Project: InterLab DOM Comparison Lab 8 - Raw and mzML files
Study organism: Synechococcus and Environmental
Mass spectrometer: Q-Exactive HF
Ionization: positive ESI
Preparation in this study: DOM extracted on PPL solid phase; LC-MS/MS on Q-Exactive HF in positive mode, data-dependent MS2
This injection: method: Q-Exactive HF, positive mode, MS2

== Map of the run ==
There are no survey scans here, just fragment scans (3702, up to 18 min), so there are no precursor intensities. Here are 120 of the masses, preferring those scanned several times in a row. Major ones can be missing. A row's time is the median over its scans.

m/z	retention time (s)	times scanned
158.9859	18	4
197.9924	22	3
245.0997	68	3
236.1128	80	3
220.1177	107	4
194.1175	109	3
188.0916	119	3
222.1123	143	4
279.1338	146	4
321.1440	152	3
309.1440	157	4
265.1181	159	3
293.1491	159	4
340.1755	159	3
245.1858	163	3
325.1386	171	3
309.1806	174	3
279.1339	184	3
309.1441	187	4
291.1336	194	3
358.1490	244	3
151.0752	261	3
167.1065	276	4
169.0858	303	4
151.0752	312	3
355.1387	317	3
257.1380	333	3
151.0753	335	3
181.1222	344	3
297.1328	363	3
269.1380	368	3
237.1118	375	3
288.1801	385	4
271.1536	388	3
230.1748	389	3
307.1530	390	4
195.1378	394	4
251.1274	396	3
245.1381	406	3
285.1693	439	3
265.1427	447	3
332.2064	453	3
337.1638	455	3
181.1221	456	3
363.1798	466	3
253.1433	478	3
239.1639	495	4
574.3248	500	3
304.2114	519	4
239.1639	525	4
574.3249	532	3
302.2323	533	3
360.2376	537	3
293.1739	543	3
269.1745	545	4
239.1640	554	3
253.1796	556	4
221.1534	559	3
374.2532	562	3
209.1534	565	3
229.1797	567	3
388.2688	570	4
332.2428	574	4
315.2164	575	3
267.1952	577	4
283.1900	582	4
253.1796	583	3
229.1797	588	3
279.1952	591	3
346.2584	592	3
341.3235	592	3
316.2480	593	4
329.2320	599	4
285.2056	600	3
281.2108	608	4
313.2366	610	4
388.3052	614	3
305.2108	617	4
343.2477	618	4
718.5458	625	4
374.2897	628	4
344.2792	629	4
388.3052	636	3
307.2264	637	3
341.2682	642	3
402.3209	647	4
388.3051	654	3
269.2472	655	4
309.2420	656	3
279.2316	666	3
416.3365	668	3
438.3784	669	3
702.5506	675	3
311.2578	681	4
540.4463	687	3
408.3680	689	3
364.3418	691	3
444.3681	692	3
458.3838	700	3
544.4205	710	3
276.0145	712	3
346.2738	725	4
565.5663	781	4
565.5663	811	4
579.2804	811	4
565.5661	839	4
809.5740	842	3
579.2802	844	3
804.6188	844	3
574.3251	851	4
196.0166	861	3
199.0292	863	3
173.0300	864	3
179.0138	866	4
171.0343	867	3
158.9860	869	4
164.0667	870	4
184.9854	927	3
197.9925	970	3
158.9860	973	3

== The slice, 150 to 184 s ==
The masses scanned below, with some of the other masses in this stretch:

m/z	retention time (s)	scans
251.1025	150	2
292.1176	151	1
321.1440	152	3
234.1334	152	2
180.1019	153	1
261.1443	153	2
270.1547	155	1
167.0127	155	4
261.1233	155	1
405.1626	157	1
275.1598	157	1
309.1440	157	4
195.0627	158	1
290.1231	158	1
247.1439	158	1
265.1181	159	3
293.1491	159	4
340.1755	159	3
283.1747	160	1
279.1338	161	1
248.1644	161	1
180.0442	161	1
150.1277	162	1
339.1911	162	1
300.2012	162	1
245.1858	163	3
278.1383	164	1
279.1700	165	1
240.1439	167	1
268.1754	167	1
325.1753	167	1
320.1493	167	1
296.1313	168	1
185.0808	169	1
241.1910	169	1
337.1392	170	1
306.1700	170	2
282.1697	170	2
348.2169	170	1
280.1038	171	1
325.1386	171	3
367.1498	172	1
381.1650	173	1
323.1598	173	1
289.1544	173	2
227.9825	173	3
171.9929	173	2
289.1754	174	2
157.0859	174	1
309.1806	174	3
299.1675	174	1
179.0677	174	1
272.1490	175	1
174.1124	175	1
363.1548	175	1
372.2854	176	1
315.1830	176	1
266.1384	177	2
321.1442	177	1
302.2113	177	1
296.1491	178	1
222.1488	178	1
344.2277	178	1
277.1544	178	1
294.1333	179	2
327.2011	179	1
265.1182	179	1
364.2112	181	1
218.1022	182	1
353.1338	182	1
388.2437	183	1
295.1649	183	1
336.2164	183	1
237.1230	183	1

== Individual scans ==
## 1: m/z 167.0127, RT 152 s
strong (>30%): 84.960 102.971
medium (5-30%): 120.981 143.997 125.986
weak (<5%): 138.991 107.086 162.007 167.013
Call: Likely inorganic or metal-containing ion. Confidence 0.80.

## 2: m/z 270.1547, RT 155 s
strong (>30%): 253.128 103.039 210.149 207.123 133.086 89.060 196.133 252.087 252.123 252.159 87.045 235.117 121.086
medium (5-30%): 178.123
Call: Best ion formula, uncertain: C10H24NO7+.

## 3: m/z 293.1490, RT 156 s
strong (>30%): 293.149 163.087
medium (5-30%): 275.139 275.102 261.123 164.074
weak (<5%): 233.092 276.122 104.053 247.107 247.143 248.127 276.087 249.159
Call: Likely formula C15H20N2O4 ([M+H]+, ion C15H21N2O4+). Confidence 0.82.
Peaks:
293.149 C15H21N2O4+ (precursor)
275.139 C15H19N2O3+ loss of H2O
261.123 C14H17N2O3+ loss of CH4O
247.107 C13H15N2O3+ loss of C2H6O
233.092 C12H13N2O3+ loss of C3H8O
163.087 C9H11N2O+ loss of C6H10O3

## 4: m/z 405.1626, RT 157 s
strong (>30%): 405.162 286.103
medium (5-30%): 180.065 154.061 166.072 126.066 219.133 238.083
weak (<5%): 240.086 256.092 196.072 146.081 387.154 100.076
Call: Ranked ion formulas (unconfirmed): C16H21N8O5+, score 0.58. Top candidate: [M+H]+ of C16H20N8O5. Under C16H21N8O5+: peaks explained: 387.154 C16H19N8O4+, 240.086 C11H14NO5+, 238.083 C10H12N3O4+, 196.072 C8H10N3O3+, 180.065 C9H10NO3+, 154.061 C6H8N3O2+, 146.081 C6H12NO3+, 126.066 C5H8N3O+, 100.076 C5H10NO+. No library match.

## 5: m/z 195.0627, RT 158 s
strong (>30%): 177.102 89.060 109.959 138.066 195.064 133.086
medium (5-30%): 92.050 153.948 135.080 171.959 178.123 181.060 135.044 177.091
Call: Likely formula C8H12O4 ([M+Na]+, ion C8H12NaO4+).

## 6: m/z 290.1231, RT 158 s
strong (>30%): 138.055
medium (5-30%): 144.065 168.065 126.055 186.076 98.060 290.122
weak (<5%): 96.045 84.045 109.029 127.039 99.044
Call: Composition C12H20NO7+; not identified further. Confidence 1.00. Class: Organooxygen compounds.
Peaks:
290.122 C12H20NO7+ (precursor)
186.076 C8H12NO4+ loss of C4H8O3
168.065 C8H10NO3+ loss of C4H10O4
144.065 C6H10NO3+ loss of C6H10O4
138.055 C7H8NO2+ loss of C5H12O5
126.055 C6H8NO2+ loss of C6H12O5
98.060 C5H8NO+ loss of C7H12O6
96.045 C5H6NO+ loss of C7H14O6
84.045 C4H6NO+

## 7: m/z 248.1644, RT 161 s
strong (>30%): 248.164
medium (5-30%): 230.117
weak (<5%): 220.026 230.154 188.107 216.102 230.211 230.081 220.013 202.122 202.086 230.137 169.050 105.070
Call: Best ion formula, uncertain: C15H22NO2+.

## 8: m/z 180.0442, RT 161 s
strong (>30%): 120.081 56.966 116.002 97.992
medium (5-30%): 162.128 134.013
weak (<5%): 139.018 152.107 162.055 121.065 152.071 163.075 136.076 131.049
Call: Probably not a sample metabolite as such: calcium adduct ion, CaC6H10N3O+. Confidence 0.77.

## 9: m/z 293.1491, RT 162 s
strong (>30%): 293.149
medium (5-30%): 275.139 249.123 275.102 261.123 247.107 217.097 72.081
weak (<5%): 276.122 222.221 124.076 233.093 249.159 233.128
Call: Composition C15H21N2O4+; not identified further. Confidence 0.97.
Peaks:
293.149 C15H21N2O4+ (precursor)
275.139 C15H19N2O3+ loss of H2O
261.123 C14H17N2O3+ loss of CH4O
249.123 C13H17N2O3+ loss of C2H4O
247.107 C13H15N2O3+ loss of C2H6O
233.093 C12H13N2O3+ loss of C3H8O
217.097 C12H13N2O2+ loss of C3H8O2
124.076 C7H10NO+ loss of C8H11NO3
72.081 C4H10N+

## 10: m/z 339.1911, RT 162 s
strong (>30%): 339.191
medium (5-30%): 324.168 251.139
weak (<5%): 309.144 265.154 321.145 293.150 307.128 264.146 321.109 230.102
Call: Best ion formula, uncertain: C17H27N2O5+.

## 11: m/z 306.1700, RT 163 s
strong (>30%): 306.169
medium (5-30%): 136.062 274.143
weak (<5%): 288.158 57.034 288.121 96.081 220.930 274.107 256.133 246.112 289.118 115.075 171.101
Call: Best ion formula, uncertain: C17H24NO4+. The call may need more than this one scan.

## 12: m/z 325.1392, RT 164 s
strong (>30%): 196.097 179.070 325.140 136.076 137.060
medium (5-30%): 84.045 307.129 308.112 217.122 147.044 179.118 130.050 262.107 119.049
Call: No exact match. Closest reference: Glutamyltyrosine, NC(CCC(O)=NC(Cc1ccc(O)cc1)C(=O)O)C(=O)O ([M+H]+ 311.1238), shifted by +14.0157 (+CH2). Likely C15H20N2O6, observed as [M+H]+. Probably one more CH2 (methylated form or homolog); the site is not known. The formula is firmer than the structure.
Peaks:
325.140 C15H21N2O6+ (precursor)
307.129 C15H19N2O5+ loss of H2O
262.107 C14H16NO4+ loss of CH5NO2
196.097 C10H14NO3+ loss of C5H7NO3
179.070 C10H11O3+ loss of C5H10N2O3
147.044 C9H7O2+ loss of C6H14N2O4
137.060 C8H9O2+ loss of C7H12N2O4
136.076 C8H10NO+ loss of C7H11NO5
130.050 C5H8NO3+ loss of C10H13NO3
119.049 C8H7O+
84.045 C4H6NO+

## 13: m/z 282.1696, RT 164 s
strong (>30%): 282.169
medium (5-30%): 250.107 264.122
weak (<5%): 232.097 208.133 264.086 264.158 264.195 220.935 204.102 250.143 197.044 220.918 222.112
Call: Best ion formula, uncertain: C15H24NO4+.

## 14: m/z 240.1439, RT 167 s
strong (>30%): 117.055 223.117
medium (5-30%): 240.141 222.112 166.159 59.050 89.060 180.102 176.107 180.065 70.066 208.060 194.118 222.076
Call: Mass differences fit NH3 to 223.117. Ranked ion formulas (unconfirmed): C9H22NO6+, score 0.84. Under C9H22NO6+: assigned ions: 223.117 C9H19O6+, 117.055 C5H9O3+, 89.060 C4H9O2+, 59.050 C3H7O+. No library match.

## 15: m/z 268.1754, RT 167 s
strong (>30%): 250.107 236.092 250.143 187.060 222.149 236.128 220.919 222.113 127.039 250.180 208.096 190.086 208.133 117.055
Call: Best ion formula, uncertain: C11H26NO6+. The call may need more than this one scan.

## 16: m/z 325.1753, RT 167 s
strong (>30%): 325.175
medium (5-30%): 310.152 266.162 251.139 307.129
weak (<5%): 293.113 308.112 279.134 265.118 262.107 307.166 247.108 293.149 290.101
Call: Best ion formula, uncertain: C16H25N2O5+. Confidence 0.69.
Peaks:
325.175 C16H25N2O5+ (precursor)
310.152 C15H22N2O5+•
307.166 C16H23N2O4+ loss of H2O
293.149 C15H21N2O4+ loss of CH4O
279.134 C14H19N2O4+ loss of C2H6O
266.162 C14H22N2O3+•
265.118 C13H17N2O4+ loss of C3H8O
262.107 C14H16NO4+
251.139 C13H19N2O3+ loss of C3H6O2
247.108 C13H15N2O3+

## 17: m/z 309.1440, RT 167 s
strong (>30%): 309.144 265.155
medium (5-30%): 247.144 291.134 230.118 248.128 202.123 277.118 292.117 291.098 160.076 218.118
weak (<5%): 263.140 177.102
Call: Composition C15H21N2O5+; not identified further. Confidence 1.00.
Peaks:
309.144 C15H21N2O5+ (precursor)
292.117 C15H18NO5+ loss of NH3
291.134 C15H19N2O4+ loss of H2O
277.118 C14H17N2O4+ loss of CH4O
265.155 C14H21N2O3+ loss of CO2
263.140 C14H19N2O3+ loss of CH2O2
248.128 C14H18NO3+ loss of CH3NO2
247.144 C14H19N2O2+ loss of CH2O3
230.118 C14H16NO2+ loss of CH5NO3
218.118 C13H16NO2+ loss of C2H5NO3
202.123 C13H16NO+ loss of C2H5NO4
177.102 C10H13N2O+ loss of C5H8O4
160.076 C10H10NO+ loss of C5H11NO4

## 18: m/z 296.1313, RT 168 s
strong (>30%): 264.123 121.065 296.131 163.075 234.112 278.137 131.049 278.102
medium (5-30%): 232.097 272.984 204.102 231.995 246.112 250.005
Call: By mass alone: 121.065 C8H9O+. No formula scored well. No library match.

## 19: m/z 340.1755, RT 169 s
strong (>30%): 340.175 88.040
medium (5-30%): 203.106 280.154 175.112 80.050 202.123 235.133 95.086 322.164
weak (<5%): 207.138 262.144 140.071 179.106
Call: Likely formula C17H25NO6 ([M+H]+, ion C17H26NO6+). Confidence 0.86.
Peaks:
340.175 C17H26NO6+ (precursor)
280.154 C15H22NO4+ loss of C2H4O2
262.144 C15H20NO3+ loss of C2H6O3
235.133 C14H19O3+ loss of C3H7NO3
207.138 C13H19O2+ loss of C4H7NO4
203.106 C13H15O2+ loss of C4H11NO4
202.123 C13H16NO+ loss of C4H10O5
179.106 C11H15O2+ loss of C6H11NO4
175.112 C12H15O+ loss of C5H11NO5
140.071 C7H10NO2+
95.086 C7H11+
88.040 C3H6NO2+
80.050 C5H6N+

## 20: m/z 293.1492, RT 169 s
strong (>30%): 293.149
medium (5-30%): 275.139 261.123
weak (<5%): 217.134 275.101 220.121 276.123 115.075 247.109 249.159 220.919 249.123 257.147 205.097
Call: Composition C15H21N2O4+; not identified further. Confidence 0.99.
Peaks:
293.149 C15H21N2O4+ (precursor)
276.123 C15H18NO4+ loss of NH3
275.139 C15H19N2O3+ loss of H2O
261.123 C14H17N2O3+ loss of CH4O
249.159 C14H21N2O2+ loss of CO2
249.123 C13H17N2O3+ loss of C2H4O
247.109 C13H15N2O3+ loss of C2H6O
220.121 C12H16N2O2+•
217.134 C13H17N2O+ loss of C2H4O3
205.097 C11H13N2O2+ loss of C4H8O2
115.075 C6H11O2+ loss of C9H10N2O2

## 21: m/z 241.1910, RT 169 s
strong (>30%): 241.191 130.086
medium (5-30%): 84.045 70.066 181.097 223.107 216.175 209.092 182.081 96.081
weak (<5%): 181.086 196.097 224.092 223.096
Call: Likely formula C13H24N2O2 ([M+H]+, ion C13H25N2O2+). A better scan would help confirm this. Confidence 0.84.
Peaks:
241.191 C13H25N2O2+ (precursor)
130.086 C6H12NO2+ loss of C7H13N
96.081 C6H10N+ loss of C7H15NO2
84.045 C4H6NO+ loss of C9H19NO
70.066 C4H8N+ loss of C9H17NO2

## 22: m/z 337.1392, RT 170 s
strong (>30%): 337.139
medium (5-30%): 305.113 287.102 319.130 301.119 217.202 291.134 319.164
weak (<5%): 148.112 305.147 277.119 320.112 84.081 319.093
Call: Best ion formula, uncertain: C16H21N2O6+. Confidence 0.81.
Peaks:
337.139 C16H21N2O6+ (precursor)
319.130 C16H19N2O5+ loss of H2O
305.113 C15H17N2O5+ loss of CH4O
301.119 C16H17N2O4+ loss of 2 H2O
291.134 C15H19N2O4+ loss of CH2O2
287.102 C15H15N2O4+
277.119 C14H17N2O4+ loss of C2H4O2
148.112 C10H14N+ loss of C6H7NO6
84.081 C5H10N+

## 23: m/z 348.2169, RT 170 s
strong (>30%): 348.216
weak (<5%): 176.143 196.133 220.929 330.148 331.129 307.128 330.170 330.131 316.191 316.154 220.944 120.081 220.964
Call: Best ion formula, uncertain: C20H30NO4+.

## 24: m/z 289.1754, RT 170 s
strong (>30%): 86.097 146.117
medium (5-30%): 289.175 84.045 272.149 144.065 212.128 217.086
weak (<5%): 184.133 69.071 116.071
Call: Likely formula C13H24N2O5 ([M+H]+, ion C13H25N2O5+). Confidence 1.00. Class: Carboxylic acids and derivatives.
Ranked candidates for C13H24N2O5 [M+H]+:
0.13 COC(=O)C(N)CCC(=O)NC(CC(C)C)C(=O)OC (in silico)
0.87 none of these
Peaks:
289.175 C13H25N2O5+ (precursor)
272.149 C13H22NO5+ loss of NH3
212.128 C11H18NO3+ loss of C2H7NO2
146.117 C7H16NO2+ loss of C6H9NO3
144.065 C6H10NO3+ loss of C7H15NO2
86.097 C5H12N+
84.045 C4H6NO+

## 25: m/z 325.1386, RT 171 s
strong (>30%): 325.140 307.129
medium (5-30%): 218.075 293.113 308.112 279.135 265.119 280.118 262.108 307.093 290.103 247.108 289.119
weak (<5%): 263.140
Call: Likely formula C15H20N2O6 ([M+H]+, ion C15H21N2O6+). A better scan would help confirm this. Confidence 0.72.
Peaks:
325.140 C15H21N2O6+ (precursor)
308.112 C15H18NO6+ loss of NH3
307.129 C15H19N2O5+ loss of H2O
293.113 C14H17N2O5+ loss of CH4O
290.103 C15H16NO5+ loss of H2O + NH3
289.119 C15H17N2O4+ loss of 2 H2O
280.118 C14H18NO5+ loss of CH3NO
279.135 C14H19N2O4+ loss of CH2O2
265.119 C13H17N2O4+ loss of C2H4O2
263.140 C14H19N2O3+ loss of CH2O3
262.108 C14H16NO4+ loss of CH5NO2
247.108 C13H15N2O3+ loss of C2H6O3

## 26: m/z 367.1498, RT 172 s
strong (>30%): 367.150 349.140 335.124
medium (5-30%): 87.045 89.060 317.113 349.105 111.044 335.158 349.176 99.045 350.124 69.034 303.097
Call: Likely formula C17H22N2O7 ([M+H]+, ion C17H23N2O7+). Confidence 0.84.
Peaks:
367.150 C17H23N2O7+ (precursor)
350.124 C17H20NO7+ loss of NH3
349.140 C17H21N2O6+ loss of H2O
335.124 C16H19N2O6+ loss of CH4O
317.113 C16H17N2O5+
303.097 C15H15N2O5+
111.044 C6H7O2+
99.045 C5H7O2+
89.060 C4H9O2+
87.045 C4H7O2+
69.034 C4H5O+

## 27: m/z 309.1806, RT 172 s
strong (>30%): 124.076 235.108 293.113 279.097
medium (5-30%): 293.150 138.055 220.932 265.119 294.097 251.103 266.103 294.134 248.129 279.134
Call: Likely formula C16H24N2O4 ([M+H]+, ion C16H25N2O4+). Confidence 0.93. Class: Carboxylic acids and derivatives. A better scan would help confirm this.
Ranked candidates for C16H24N2O4 [M+H]+:
0.16 COC(=O)C(Cc1ccc(O)cc1)NC(=O)C(N)CC(C)C
0.84 none of these
Peaks:
293.150 C15H21N2O4+ loss of CH4
279.134 C14H19N2O4+ loss of C2H6
265.119 C13H17N2O4+ loss of C3H8
251.103 C12H15N2O4+ loss of C4H10
248.129 C14H18NO3+ loss of C2H7NO
235.108 C12H15N2O3+ loss of C4H10O
138.055 C7H8NO2+ loss of C9H17NO2
124.076 C7H10NO+ loss of C9H15NO3

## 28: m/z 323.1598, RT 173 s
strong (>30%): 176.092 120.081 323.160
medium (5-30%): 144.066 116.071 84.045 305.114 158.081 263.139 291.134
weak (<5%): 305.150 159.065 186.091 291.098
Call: [M+H]+ of C16H22N2O5; probably COC(=O)CCC(NC(=O)C(N)Cc1ccccc1)C(=O)OC or a near isomer. Confidence 0.73. Class: Carboxylic acids and derivatives.
Peaks:
323.160 C16H23N2O5+ (precursor)
305.150 C16H21N2O4+ loss of H2O
291.134 C15H19N2O4+ loss of CH4O
263.139 C14H19N2O3+ loss of C2H4O2
176.092 C7H14NO4+ loss of C9H9NO
159.065 C7H11O4+ loss of C9H12N2O
158.081 C7H12NO3+ loss of C9H11NO2
144.066 C6H10NO3+ loss of C10H13NO2
120.081 C8H10N+
116.071 C5H10NO2+
84.045 C4H6NO+

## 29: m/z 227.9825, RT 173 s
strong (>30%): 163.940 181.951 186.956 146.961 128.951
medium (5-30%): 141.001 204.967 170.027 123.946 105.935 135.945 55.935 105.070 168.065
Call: Likely inorganic or metal-containing ion. Confidence 0.80.

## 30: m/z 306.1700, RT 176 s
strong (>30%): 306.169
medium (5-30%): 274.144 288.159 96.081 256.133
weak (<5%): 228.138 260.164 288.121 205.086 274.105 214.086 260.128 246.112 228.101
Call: Likely formula C17H23NO4 ([M+H]+, ion C17H24NO4+). Confidence 0.89.
Ranked candidates for C17H23NO4 [M+H]+:
0.21 COC1CC=C2CCN3CCCC4(O)COC(=O)C=C4C23C1
0.06 COC1CC=C2CCN3CCCC4(CO)OC(=O)C=C4C23C1
0.04 CCC1=CC2CC3(OC(=O)C=C13)C1CCC(C(OC)OC)N21
0.03 COC(=O)CCC1CC2=CC(=O)OC23CC1N1CCCCC13 (in silico)
0.66 none of these
Peaks:
306.169 C17H24NO4+ (precursor)
288.159 C17H22NO3+ loss of H2O
274.144 C16H20NO3+ loss of CH4O
260.164 C16H22NO2+ loss of CH2O2
260.128 C15H18NO3+ loss of C2H6O
256.133 C16H18NO2+
246.112 C14H16NO3+ loss of C3H8O
228.138 C15H18NO+ loss of C2H6O3
228.101 C14H14NO2+
205.086 C12H13O3+ loss of C5H11NO
96.081 C6H10N+

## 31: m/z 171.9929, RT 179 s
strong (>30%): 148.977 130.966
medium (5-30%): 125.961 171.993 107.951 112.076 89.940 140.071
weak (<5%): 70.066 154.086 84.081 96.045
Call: Likely inorganic or metal-containing ion. Confidence 0.80.

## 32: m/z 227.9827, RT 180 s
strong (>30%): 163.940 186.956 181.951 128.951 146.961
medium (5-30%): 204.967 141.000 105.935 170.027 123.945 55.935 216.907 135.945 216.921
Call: Likely inorganic or metal-containing ion. Confidence 0.80.

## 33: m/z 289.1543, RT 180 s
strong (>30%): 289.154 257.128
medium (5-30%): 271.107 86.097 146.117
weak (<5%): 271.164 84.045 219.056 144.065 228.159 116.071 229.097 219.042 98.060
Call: Likely formula C16H20N2O3 ([M+H]+, ion C16H21N2O3+). A better scan would help confirm this. Confidence 0.73.
Peaks:
289.154 C16H21N2O3+ (precursor)
257.128 C15H17N2O2+ loss of CH4O
229.097 C13H13N2O2+ loss of C3H8O
146.117 C7H16NO2+ loss of C9H5NO
144.065 C6H10NO3+ loss of C10H11N
116.071 C5H10NO2+ loss of C11H11NO
98.060 C5H8NO+ loss of C11H13NO2
86.097 C5H12N+
84.045 C4H6NO+

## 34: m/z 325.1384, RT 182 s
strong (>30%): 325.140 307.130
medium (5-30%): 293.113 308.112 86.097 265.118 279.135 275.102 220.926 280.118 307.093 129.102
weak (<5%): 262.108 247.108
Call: Composition C15H21N2O6+; not identified further. A better scan would help confirm this. Confidence 0.95.
Peaks:
325.140 C15H21N2O6+ (precursor)
307.130 C15H19N2O5+ loss of H2O
293.113 C14H17N2O5+ loss of CH4O
280.118 C14H18NO5+ loss of CH3NO
279.135 C14H19N2O4+ loss of CH2O2
265.118 C13H17N2O4+ loss of C2H4O2
262.108 C14H16NO4+ loss of CH5NO2
247.108 C13H15N2O3+ loss of C2H6O3
129.102 C6H13N2O+ loss of C9H8O5
86.097 C5H12N+

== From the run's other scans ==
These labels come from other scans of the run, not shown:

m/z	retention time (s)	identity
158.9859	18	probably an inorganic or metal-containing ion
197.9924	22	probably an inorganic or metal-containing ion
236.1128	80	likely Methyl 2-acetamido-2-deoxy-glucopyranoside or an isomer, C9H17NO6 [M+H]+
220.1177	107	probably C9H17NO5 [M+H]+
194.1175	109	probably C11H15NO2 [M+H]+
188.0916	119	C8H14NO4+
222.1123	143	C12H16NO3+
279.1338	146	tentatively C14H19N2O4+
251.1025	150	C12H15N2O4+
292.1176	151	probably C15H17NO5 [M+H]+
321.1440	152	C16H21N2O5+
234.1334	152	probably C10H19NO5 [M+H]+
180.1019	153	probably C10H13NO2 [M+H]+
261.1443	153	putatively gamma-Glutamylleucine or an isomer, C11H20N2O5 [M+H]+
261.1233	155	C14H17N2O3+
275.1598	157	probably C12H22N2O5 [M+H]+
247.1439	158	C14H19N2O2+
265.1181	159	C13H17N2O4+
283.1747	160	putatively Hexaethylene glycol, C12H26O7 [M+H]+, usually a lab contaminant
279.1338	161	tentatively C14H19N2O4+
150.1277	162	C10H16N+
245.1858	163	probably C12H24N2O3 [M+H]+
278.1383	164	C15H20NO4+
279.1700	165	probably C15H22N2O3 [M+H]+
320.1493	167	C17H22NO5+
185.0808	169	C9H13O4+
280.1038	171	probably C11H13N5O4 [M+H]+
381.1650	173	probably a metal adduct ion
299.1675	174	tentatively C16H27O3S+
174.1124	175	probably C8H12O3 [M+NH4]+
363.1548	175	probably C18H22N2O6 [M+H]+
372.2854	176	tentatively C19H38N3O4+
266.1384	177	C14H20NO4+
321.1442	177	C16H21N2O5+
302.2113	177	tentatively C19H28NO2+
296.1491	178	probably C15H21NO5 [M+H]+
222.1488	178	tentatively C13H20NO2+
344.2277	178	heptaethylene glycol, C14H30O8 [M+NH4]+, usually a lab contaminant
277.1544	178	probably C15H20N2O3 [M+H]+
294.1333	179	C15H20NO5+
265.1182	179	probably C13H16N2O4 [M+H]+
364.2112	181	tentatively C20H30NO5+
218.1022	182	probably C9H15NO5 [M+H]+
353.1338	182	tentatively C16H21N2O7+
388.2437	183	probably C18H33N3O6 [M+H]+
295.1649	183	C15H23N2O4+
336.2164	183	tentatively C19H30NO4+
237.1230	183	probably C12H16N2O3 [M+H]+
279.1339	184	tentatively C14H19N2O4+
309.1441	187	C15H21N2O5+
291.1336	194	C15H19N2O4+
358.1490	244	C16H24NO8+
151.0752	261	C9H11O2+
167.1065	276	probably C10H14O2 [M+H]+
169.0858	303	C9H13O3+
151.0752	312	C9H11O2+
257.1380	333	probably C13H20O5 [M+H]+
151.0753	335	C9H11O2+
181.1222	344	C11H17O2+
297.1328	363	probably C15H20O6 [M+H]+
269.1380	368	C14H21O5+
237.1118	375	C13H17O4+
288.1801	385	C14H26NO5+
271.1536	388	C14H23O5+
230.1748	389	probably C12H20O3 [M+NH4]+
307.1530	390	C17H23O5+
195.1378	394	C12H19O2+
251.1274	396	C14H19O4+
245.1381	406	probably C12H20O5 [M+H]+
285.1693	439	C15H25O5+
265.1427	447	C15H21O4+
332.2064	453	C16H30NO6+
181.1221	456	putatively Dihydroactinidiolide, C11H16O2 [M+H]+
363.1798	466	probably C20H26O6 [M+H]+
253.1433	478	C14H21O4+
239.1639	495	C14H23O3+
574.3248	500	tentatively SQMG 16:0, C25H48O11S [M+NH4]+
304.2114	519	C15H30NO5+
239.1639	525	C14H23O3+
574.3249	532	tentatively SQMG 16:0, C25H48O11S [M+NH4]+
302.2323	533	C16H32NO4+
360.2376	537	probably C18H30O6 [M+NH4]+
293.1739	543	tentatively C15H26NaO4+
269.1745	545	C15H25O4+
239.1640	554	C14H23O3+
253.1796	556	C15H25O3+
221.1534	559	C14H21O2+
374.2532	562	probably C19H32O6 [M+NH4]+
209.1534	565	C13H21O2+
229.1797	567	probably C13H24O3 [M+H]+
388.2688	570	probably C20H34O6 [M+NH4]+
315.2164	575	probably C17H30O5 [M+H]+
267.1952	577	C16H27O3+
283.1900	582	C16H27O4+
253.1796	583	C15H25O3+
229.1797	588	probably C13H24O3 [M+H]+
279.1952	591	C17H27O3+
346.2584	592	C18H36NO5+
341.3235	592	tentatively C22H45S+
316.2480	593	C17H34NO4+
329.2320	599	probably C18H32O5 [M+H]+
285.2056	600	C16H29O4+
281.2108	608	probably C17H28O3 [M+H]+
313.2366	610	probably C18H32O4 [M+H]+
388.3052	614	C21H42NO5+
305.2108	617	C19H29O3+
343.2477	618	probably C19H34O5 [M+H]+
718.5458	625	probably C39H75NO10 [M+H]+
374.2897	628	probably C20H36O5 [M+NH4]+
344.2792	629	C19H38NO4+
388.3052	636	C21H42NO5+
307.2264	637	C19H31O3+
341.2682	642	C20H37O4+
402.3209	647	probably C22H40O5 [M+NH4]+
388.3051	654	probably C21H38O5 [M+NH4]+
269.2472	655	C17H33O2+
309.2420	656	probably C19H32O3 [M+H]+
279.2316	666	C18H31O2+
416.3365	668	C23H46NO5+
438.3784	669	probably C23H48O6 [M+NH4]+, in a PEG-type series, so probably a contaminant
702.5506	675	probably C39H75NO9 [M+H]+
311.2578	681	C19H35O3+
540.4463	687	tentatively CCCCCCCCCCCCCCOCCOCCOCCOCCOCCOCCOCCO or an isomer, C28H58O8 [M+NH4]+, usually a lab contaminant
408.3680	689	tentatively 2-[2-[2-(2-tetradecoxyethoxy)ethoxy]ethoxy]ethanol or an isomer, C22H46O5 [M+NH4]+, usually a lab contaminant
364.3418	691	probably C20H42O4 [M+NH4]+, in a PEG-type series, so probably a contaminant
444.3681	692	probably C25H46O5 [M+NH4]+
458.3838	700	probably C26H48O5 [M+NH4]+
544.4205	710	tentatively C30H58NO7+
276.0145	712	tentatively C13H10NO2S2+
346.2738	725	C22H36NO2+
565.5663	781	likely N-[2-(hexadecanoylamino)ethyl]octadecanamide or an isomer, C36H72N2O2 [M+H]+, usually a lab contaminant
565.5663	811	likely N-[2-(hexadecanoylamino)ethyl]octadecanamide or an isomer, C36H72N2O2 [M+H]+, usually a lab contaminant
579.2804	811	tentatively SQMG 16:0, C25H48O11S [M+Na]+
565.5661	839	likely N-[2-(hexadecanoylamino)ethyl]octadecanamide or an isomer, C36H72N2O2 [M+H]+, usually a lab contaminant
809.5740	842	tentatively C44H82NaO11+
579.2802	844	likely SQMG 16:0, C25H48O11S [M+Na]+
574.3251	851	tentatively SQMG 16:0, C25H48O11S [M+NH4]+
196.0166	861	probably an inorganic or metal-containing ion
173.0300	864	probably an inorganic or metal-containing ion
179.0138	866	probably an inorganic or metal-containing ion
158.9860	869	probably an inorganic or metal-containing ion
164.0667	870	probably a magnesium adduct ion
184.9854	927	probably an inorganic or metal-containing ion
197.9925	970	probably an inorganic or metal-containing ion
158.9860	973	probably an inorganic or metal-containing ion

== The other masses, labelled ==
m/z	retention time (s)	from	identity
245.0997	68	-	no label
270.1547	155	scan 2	tentatively C10H24NO7+
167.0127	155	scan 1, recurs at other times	probably an inorganic or metal-containing ion (perhaps background, or a peak's tail)
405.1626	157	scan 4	no label
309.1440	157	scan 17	C15H21N2O5+
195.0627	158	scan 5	probably C8H12O4 [M+Na]+
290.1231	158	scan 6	C12H20NO7+
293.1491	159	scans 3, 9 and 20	probably C15H20N2O4 [M+H]+
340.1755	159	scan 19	probably C17H25NO6 [M+H]+
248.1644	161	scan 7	tentatively C15H22NO2+
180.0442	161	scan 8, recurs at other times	probably a calcium adduct ion (perhaps background, or a peak's tail)
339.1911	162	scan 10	tentatively C17H27N2O5+
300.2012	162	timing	probably [M+NH4]+ of the molecule that gives 283.1747 (putatively Hexaethylene glycol), usually a lab contaminant
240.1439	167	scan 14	no label
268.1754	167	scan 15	tentatively C11H26NO6+
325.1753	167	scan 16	tentatively C16H25N2O5+
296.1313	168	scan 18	no label
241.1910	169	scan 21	probably C13H24N2O2 [M+H]+
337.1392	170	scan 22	tentatively C16H21N2O6+
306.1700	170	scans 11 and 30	probably C17H23NO4 [M+H]+
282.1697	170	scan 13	tentatively C15H24NO4+
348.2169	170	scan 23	tentatively C20H30NO4+
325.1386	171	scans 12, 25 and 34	probably C15H20N2O6 [M+H]+
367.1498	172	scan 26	probably C17H22N2O7 [M+H]+
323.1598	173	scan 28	likely COC(=O)CCC(NC(=O)C(N)Cc1ccccc1)C(=O)OC or an isomer, C16H22N2O5 [M+H]+
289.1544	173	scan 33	probably C16H20N2O3 [M+H]+
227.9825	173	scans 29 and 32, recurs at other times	probably an inorganic or metal-containing ion (perhaps background, or a peak's tail)
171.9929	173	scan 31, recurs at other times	probably an inorganic or metal-containing ion (perhaps background, or a peak's tail)
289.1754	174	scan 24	probably C13H24N2O5 [M+H]+
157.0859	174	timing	probably [M+H]+ of the molecule that gives 174.1124 (C8H12O3)
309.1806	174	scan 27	probably C16H24N2O4 [M+H]+
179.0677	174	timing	probably [M+Na]+ of the molecule that gives 174.1124 (C8H12O3)
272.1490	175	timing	probably [M+H-NH3]+ of the molecule that gives 289.1754 (C13H24N2O5)
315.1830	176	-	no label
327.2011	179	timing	probably [M+H]+ of the molecule that gives 344.2277 (heptaethylene glycol), usually a lab contaminant
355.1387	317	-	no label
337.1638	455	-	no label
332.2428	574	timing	probably [M+NH4]+ of the molecule that gives 315.2164 (C17H30O5)
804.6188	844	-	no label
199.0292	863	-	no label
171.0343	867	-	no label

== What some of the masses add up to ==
- At 160 s, 2 masses probably come from one molecule, putatively Hexaethylene glycol (C12H26O7), usually a lab contaminant: 283.1747 [M+H]+ and 300.2012 [M+NH4]+.
- At 174 s, 2 masses probably come from one molecule, C13H24N2O5: 289.1754 [M+H]+ and 272.1490 [M+H-NH3]+.
- At 175 s, 3 masses probably come from one molecule, C8H12O3: 174.1124 [M+NH4]+, 157.0859 [M+H]+ and 179.0677 [M+Na]+.
- At 178 s, 2 masses probably come from one molecule, heptaethylene glycol (C14H30O8), usually a lab contaminant: 344.2277 [M+NH4]+ and 327.2011 [M+H]+.
- At 575 s, 2 masses probably come from one molecule, C17H30O5: 315.2164 [M+H]+ and 332.2428 [M+NH4]+.